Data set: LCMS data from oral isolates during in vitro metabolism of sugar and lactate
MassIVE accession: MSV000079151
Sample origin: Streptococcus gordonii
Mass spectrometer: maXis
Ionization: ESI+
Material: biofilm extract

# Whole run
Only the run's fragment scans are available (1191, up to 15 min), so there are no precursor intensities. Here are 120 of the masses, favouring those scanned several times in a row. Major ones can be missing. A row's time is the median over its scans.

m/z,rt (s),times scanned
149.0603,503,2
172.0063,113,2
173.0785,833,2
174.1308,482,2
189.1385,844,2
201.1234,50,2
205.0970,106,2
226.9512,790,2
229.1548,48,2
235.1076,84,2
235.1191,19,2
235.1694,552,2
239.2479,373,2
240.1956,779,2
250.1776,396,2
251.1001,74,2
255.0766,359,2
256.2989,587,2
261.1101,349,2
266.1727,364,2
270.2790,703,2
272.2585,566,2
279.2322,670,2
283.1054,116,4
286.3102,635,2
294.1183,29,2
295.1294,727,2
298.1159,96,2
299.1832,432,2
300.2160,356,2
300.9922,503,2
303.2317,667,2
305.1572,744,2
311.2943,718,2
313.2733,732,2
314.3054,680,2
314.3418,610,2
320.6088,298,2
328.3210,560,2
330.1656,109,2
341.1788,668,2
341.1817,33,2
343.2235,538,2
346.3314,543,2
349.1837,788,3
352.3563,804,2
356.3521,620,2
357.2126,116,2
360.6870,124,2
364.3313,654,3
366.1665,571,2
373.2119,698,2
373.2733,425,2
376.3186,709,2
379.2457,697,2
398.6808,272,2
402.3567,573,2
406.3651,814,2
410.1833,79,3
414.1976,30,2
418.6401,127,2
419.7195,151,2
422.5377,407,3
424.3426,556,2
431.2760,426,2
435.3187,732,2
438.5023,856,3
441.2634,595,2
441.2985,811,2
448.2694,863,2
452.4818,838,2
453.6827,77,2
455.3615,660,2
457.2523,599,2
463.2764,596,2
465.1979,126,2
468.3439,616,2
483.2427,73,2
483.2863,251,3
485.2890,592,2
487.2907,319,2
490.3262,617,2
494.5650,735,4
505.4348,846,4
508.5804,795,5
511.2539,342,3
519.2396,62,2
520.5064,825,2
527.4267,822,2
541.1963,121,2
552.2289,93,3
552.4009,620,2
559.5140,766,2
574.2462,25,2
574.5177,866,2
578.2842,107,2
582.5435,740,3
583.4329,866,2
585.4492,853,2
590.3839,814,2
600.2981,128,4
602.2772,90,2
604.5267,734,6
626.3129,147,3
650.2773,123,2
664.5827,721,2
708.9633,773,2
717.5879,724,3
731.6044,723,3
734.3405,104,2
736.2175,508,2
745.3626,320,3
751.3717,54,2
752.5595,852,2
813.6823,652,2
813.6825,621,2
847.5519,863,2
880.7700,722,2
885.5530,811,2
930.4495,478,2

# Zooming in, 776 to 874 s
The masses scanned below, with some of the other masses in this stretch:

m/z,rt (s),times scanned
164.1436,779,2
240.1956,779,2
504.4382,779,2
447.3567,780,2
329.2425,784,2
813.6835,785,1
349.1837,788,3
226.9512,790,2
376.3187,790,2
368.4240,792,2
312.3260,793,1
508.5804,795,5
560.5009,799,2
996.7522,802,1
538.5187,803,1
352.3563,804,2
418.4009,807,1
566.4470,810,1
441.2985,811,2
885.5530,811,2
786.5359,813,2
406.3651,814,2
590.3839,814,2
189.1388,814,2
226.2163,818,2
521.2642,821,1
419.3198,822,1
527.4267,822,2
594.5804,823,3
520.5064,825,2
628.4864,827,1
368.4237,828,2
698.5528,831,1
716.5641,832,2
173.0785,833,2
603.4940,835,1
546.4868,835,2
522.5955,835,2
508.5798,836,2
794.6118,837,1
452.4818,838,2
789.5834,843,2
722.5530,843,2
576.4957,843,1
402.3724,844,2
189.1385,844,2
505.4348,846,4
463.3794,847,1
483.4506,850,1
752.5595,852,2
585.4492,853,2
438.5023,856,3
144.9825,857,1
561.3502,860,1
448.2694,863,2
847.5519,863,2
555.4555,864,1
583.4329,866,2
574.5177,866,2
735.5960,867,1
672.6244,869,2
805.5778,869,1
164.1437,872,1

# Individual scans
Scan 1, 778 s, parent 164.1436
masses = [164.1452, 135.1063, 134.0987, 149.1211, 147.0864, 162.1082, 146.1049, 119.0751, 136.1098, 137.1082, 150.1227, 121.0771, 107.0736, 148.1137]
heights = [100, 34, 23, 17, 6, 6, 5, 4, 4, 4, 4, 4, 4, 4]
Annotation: No confident formula. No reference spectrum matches.

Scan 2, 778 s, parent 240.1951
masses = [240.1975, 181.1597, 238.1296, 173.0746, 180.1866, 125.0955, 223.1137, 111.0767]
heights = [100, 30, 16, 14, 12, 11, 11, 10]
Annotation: Tentative composition C14H26NO2+. This scan alone may not settle the call.
Peak formulas, by exact mass:
- 125.0955 = C8H13O+
- 181.1597 = C12H21O+ (C2H5NO lost)
- 240.1975 = C14H26NO2+ precursor

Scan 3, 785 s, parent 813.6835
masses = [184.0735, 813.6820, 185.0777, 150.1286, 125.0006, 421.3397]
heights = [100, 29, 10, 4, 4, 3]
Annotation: Lipid: SM 42:2;O2 (C47H93N2O6P, [M+H]+). Only the total of carbons and double bonds is known.
Peak formulas, by exact mass:
- 125.0006 = C2H6O4P+
- 150.1286 = C10H16N+
- 813.6820 = C47H94N2O6P+ precursor

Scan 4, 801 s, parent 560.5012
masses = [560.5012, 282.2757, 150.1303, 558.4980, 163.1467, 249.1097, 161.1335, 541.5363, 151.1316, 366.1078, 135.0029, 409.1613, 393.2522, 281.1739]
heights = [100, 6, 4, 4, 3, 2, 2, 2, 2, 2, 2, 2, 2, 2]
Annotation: Ion formula C34H67NNaO3+; adduct and structure open. Another ion of the same compound would help confirm this.

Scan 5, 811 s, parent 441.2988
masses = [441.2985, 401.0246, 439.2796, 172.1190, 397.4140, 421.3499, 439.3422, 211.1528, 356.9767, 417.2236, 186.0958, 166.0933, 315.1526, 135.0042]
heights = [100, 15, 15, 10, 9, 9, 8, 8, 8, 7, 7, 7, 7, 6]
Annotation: Tentative composition C26H42NaO4+. Another ion of the same compound would help confirm this.

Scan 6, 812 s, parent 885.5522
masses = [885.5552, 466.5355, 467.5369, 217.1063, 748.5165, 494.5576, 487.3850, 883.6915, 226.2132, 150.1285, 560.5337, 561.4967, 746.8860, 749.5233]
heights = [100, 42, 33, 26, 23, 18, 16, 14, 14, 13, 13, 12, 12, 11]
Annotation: Fragments with one fitting formula: 150.1285 C10H16N+. No confident formula. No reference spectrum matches.

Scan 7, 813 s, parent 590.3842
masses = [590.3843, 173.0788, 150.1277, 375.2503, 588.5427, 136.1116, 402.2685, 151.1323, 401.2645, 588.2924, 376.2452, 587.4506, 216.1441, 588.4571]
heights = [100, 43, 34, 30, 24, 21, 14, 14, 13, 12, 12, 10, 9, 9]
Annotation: No confident formula. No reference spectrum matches.

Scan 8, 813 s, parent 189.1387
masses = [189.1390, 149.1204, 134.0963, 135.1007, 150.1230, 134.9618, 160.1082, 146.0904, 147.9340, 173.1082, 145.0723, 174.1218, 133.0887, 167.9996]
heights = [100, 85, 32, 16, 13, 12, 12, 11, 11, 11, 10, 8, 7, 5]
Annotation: Ion formula C12H17N2+; adduct and structure open. This scan alone may not settle the call.
Peak formulas, by exact mass:
- 134.0963 = C9H12N+ (C3H5N lost)
- 173.1082 = C11H13N2+ (CH4 lost)
- 189.1390 = C12H17N2+ precursor

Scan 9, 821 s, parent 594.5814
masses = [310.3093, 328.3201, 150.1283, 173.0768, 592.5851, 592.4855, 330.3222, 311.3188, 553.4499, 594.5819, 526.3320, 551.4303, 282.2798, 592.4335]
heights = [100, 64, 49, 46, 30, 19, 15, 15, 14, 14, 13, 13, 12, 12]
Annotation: Tentative composition C38H76NO3+. This scan alone may not settle the call.
Peak formulas, by exact mass:
- 150.1283 = C10H16N+
- 282.2798 = C18H36NO+
- 310.3093 = C20H40NO+
- 328.3201 = C20H42NO2+
- 594.5819 = C38H76NO3+ precursor
Ranked candidates for C38H75NO3 [M+H]+:
- 2-(octadecanoylamino)ethyl octadecanoate, CCCCCCCCCCCCCCCCCC(=O)NCCOC(=O)CCCCCCCCCCCCCCCCC: 0.13
- none of these: 0.87

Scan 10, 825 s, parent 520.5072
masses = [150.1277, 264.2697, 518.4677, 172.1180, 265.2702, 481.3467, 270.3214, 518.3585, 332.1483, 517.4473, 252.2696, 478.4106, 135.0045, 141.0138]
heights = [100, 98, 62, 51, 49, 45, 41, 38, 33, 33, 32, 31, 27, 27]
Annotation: Tentative composition C34H66NO2+. This scan alone may not settle the call. Some main peaks are unassigned, so the spectrum may be mixed.

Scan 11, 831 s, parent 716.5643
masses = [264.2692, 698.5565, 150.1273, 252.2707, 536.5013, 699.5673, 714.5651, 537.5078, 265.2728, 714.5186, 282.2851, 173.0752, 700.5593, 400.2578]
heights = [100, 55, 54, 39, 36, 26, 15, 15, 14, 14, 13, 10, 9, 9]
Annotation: Tentative composition C40H78NO9+.
Peak formulas, by exact mass:
- 150.1273 = C10H16N+
- 252.2707 = C17H34N+
- 264.2692 = C18H34N+
- 400.2578 = C17H38NO9+
- 536.5013 = C34H66NO3+
- 698.5565 = C40H76NO8+ (H2O lost)

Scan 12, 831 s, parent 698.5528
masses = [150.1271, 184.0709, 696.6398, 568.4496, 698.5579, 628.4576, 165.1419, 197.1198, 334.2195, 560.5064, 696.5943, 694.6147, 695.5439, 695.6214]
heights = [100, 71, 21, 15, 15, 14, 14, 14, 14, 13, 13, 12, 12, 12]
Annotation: Tentative composition C40H77NO6P+. Another ion of the same compound would help confirm this.
Peak formulas, by exact mass:
- 150.1271 = C10H16N+
- 184.0709 = C5H15NO4P+

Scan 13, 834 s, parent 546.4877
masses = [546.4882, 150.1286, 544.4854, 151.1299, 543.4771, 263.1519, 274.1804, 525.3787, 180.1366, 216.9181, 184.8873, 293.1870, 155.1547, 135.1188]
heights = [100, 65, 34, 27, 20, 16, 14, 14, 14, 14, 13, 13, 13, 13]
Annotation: Fragments with one fitting formula: 155.1547 C9H19N2+, 150.1286 C10H16N+. No confident formula. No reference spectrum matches.

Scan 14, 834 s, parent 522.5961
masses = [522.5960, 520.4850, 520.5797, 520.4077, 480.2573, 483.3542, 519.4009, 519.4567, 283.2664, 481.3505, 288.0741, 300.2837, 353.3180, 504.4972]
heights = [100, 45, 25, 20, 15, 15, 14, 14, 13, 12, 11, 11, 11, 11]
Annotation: Tentative composition C36H76N+. This scan alone may not settle the call.

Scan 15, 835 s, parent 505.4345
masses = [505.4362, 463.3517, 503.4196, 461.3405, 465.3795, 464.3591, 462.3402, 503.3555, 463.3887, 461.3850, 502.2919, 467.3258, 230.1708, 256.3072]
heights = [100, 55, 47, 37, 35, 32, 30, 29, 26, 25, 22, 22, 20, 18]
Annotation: Losses from the precursor: C3H6 to 463.3887. No confident formula. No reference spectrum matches.

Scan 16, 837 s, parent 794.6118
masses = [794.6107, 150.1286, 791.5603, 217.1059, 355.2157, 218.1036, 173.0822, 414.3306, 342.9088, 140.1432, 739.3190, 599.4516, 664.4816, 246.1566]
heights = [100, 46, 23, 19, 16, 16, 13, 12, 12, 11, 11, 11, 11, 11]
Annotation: Fragments with one fitting formula: 150.1286 C10H16N+, 140.1432 C9H18N+. No confident formula. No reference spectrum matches.

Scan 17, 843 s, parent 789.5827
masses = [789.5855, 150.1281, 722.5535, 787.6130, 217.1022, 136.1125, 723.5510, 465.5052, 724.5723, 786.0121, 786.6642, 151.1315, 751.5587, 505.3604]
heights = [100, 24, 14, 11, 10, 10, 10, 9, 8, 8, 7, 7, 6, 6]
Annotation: Fragments with one fitting formula: 150.1281 C10H16N+, 136.1125 C9H14N+. No confident formula. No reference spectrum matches.

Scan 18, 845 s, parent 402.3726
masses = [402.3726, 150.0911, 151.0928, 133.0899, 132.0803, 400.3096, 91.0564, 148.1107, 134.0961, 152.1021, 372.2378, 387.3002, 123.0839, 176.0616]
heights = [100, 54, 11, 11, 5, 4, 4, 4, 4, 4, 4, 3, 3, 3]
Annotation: Tentative formulas, best first: C27H48NO+, score 0.18. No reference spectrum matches.

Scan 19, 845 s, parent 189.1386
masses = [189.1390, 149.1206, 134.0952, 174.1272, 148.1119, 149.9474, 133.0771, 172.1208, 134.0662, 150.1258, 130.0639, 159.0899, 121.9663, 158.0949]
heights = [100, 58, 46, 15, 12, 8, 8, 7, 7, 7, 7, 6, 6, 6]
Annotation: Ion formula C12H17N2+; adduct and structure open. This scan alone may not settle the call.
Peak formulas, by exact mass:
- 130.0639 = C9H8N+ (C3H9N lost)
- 133.0771 = C8H9N2+ (C4H8 lost)
- 134.0952 = C9H12N+ (C3H5N lost)
- 148.1119 = C10H14N+ (C2H3N lost)
- 158.0949 = C11H12N+ (CH5N lost)
- 159.0899 = C10H11N2+ (C2H6 lost)
- 189.1390 = C12H17N2+ precursor

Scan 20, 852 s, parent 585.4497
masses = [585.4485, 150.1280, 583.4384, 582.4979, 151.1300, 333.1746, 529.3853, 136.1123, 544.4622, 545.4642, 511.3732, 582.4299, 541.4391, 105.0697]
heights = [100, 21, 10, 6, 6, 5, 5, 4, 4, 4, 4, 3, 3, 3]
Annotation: Losses from the precursor: C4H8 to 529.3853. Fragments with one fitting formula: 150.1280 C10H16N+, 136.1123 C9H14N+. No confident formula. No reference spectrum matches.

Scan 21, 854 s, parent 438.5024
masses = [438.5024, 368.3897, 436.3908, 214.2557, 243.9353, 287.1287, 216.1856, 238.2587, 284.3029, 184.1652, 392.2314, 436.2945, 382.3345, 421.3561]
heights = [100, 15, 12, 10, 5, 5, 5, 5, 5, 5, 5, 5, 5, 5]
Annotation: Tentative composition C30H64N+. This scan alone may not settle the call.

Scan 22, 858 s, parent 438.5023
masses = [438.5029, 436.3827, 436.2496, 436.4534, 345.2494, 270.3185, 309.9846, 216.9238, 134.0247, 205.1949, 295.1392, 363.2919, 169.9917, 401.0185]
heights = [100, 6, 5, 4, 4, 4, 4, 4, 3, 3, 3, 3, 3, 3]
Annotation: Tentative composition C30H64N+. This scan alone may not settle the call.

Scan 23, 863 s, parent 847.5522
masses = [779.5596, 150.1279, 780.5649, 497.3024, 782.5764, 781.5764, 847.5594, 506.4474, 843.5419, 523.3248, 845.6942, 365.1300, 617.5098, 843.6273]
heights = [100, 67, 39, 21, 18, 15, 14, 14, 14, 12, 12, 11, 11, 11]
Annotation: Fragments with one fitting formula: 150.1279 C10H16N+. No confident formula. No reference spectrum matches.

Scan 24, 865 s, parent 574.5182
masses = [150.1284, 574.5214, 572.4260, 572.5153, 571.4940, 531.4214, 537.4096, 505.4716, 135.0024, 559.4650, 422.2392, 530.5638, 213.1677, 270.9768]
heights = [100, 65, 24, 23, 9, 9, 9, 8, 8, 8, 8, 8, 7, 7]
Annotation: Fragments with one fitting formula: 150.1284 C10H16N+. Tentative formulas, best first: C37H68NO3+, score 0.12. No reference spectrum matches.

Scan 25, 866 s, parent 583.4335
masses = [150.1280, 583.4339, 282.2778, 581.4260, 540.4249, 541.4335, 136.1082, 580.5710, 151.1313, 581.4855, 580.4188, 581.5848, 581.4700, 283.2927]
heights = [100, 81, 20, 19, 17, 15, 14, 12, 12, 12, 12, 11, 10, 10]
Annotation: Losses from the precursor: HNCO to 540.4249. Fragments with one fitting formula: 150.1280 C10H16N+. No confident formula. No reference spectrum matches.

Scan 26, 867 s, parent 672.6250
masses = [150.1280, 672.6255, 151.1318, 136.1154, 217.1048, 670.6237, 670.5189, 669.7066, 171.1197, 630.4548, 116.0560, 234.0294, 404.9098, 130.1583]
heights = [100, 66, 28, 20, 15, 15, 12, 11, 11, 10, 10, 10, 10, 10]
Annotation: Tentative composition C42H83NNaO3+. Another ion of the same compound would help confirm this.

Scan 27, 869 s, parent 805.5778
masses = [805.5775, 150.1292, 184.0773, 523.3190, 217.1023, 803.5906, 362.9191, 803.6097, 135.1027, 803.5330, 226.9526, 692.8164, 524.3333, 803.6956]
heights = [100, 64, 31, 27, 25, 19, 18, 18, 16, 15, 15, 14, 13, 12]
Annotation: Fragments with one fitting formula: 150.1292 C10H16N+. No confident formula. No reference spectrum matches.

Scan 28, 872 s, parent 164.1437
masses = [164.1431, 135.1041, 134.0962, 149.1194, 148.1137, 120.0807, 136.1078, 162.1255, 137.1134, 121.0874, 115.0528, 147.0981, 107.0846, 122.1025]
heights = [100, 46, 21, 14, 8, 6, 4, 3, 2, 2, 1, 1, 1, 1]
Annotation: Ion C11H18N+, likely [M+H]+ of C11H17N; structure open.
Peak formulas, by exact mass:
- 120.0807 = C8H10N+ (C3H8 lost)
- 134.0962 = C9H12N+ (C2H6 lost)
- 164.1431 = C11H18N+ precursor

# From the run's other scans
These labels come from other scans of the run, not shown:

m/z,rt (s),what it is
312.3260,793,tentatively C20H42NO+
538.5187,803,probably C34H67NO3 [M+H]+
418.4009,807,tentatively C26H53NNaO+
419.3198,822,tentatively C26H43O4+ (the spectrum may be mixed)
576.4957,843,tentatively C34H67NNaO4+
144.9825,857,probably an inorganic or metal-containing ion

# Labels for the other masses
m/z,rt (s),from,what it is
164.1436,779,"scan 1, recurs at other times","not assigned (perhaps background, or a peak's tail)"
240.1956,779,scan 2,tentatively C14H26NO2+
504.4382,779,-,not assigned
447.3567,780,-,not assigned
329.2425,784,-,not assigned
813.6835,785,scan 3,"SM 42:2;O2, C47H93N2O6P [M+H]+"
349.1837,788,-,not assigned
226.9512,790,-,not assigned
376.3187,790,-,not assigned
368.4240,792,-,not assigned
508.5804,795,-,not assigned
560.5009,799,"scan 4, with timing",probably [M+Na]+ of the molecule that gives 538.5187 (C34H67NO3)
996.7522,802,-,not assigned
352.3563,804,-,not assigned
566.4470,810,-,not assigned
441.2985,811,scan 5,tentatively C26H42NaO4+
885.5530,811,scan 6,not assigned
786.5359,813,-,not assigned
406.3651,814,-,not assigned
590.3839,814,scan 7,not assigned
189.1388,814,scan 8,probably C12H17N2+
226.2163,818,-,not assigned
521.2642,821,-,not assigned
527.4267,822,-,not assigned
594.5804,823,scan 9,tentatively C38H76NO3+
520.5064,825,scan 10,tentatively C34H66NO2+ (the spectrum may be mixed)
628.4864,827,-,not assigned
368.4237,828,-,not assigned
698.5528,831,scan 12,tentatively C40H77NO6P+
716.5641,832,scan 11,tentatively C40H78NO9+
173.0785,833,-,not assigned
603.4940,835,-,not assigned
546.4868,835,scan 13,not assigned
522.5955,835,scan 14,tentatively C36H76N+
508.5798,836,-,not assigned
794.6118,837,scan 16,not assigned
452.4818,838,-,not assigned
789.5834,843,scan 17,not assigned
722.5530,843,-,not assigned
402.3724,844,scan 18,not assigned
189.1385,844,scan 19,probably C12H17N2+
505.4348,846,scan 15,not assigned
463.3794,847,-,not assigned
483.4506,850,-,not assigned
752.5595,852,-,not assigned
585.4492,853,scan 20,not assigned
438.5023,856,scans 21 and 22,tentatively C30H64N+
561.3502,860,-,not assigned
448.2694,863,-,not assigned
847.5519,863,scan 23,not assigned
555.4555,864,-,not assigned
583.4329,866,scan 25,not assigned
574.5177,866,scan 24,not assigned
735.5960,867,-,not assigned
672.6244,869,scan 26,tentatively C42H83NNaO3+
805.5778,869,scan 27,not assigned
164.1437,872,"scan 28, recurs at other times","probably C11H17N [M+H]+ (perhaps background, or a peak's tail)"

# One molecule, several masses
- At 803 s, 2 masses probably come from one molecule, C34H67NO3: 538.5187 [M+H]+ and 560.5009 [M+Na]+.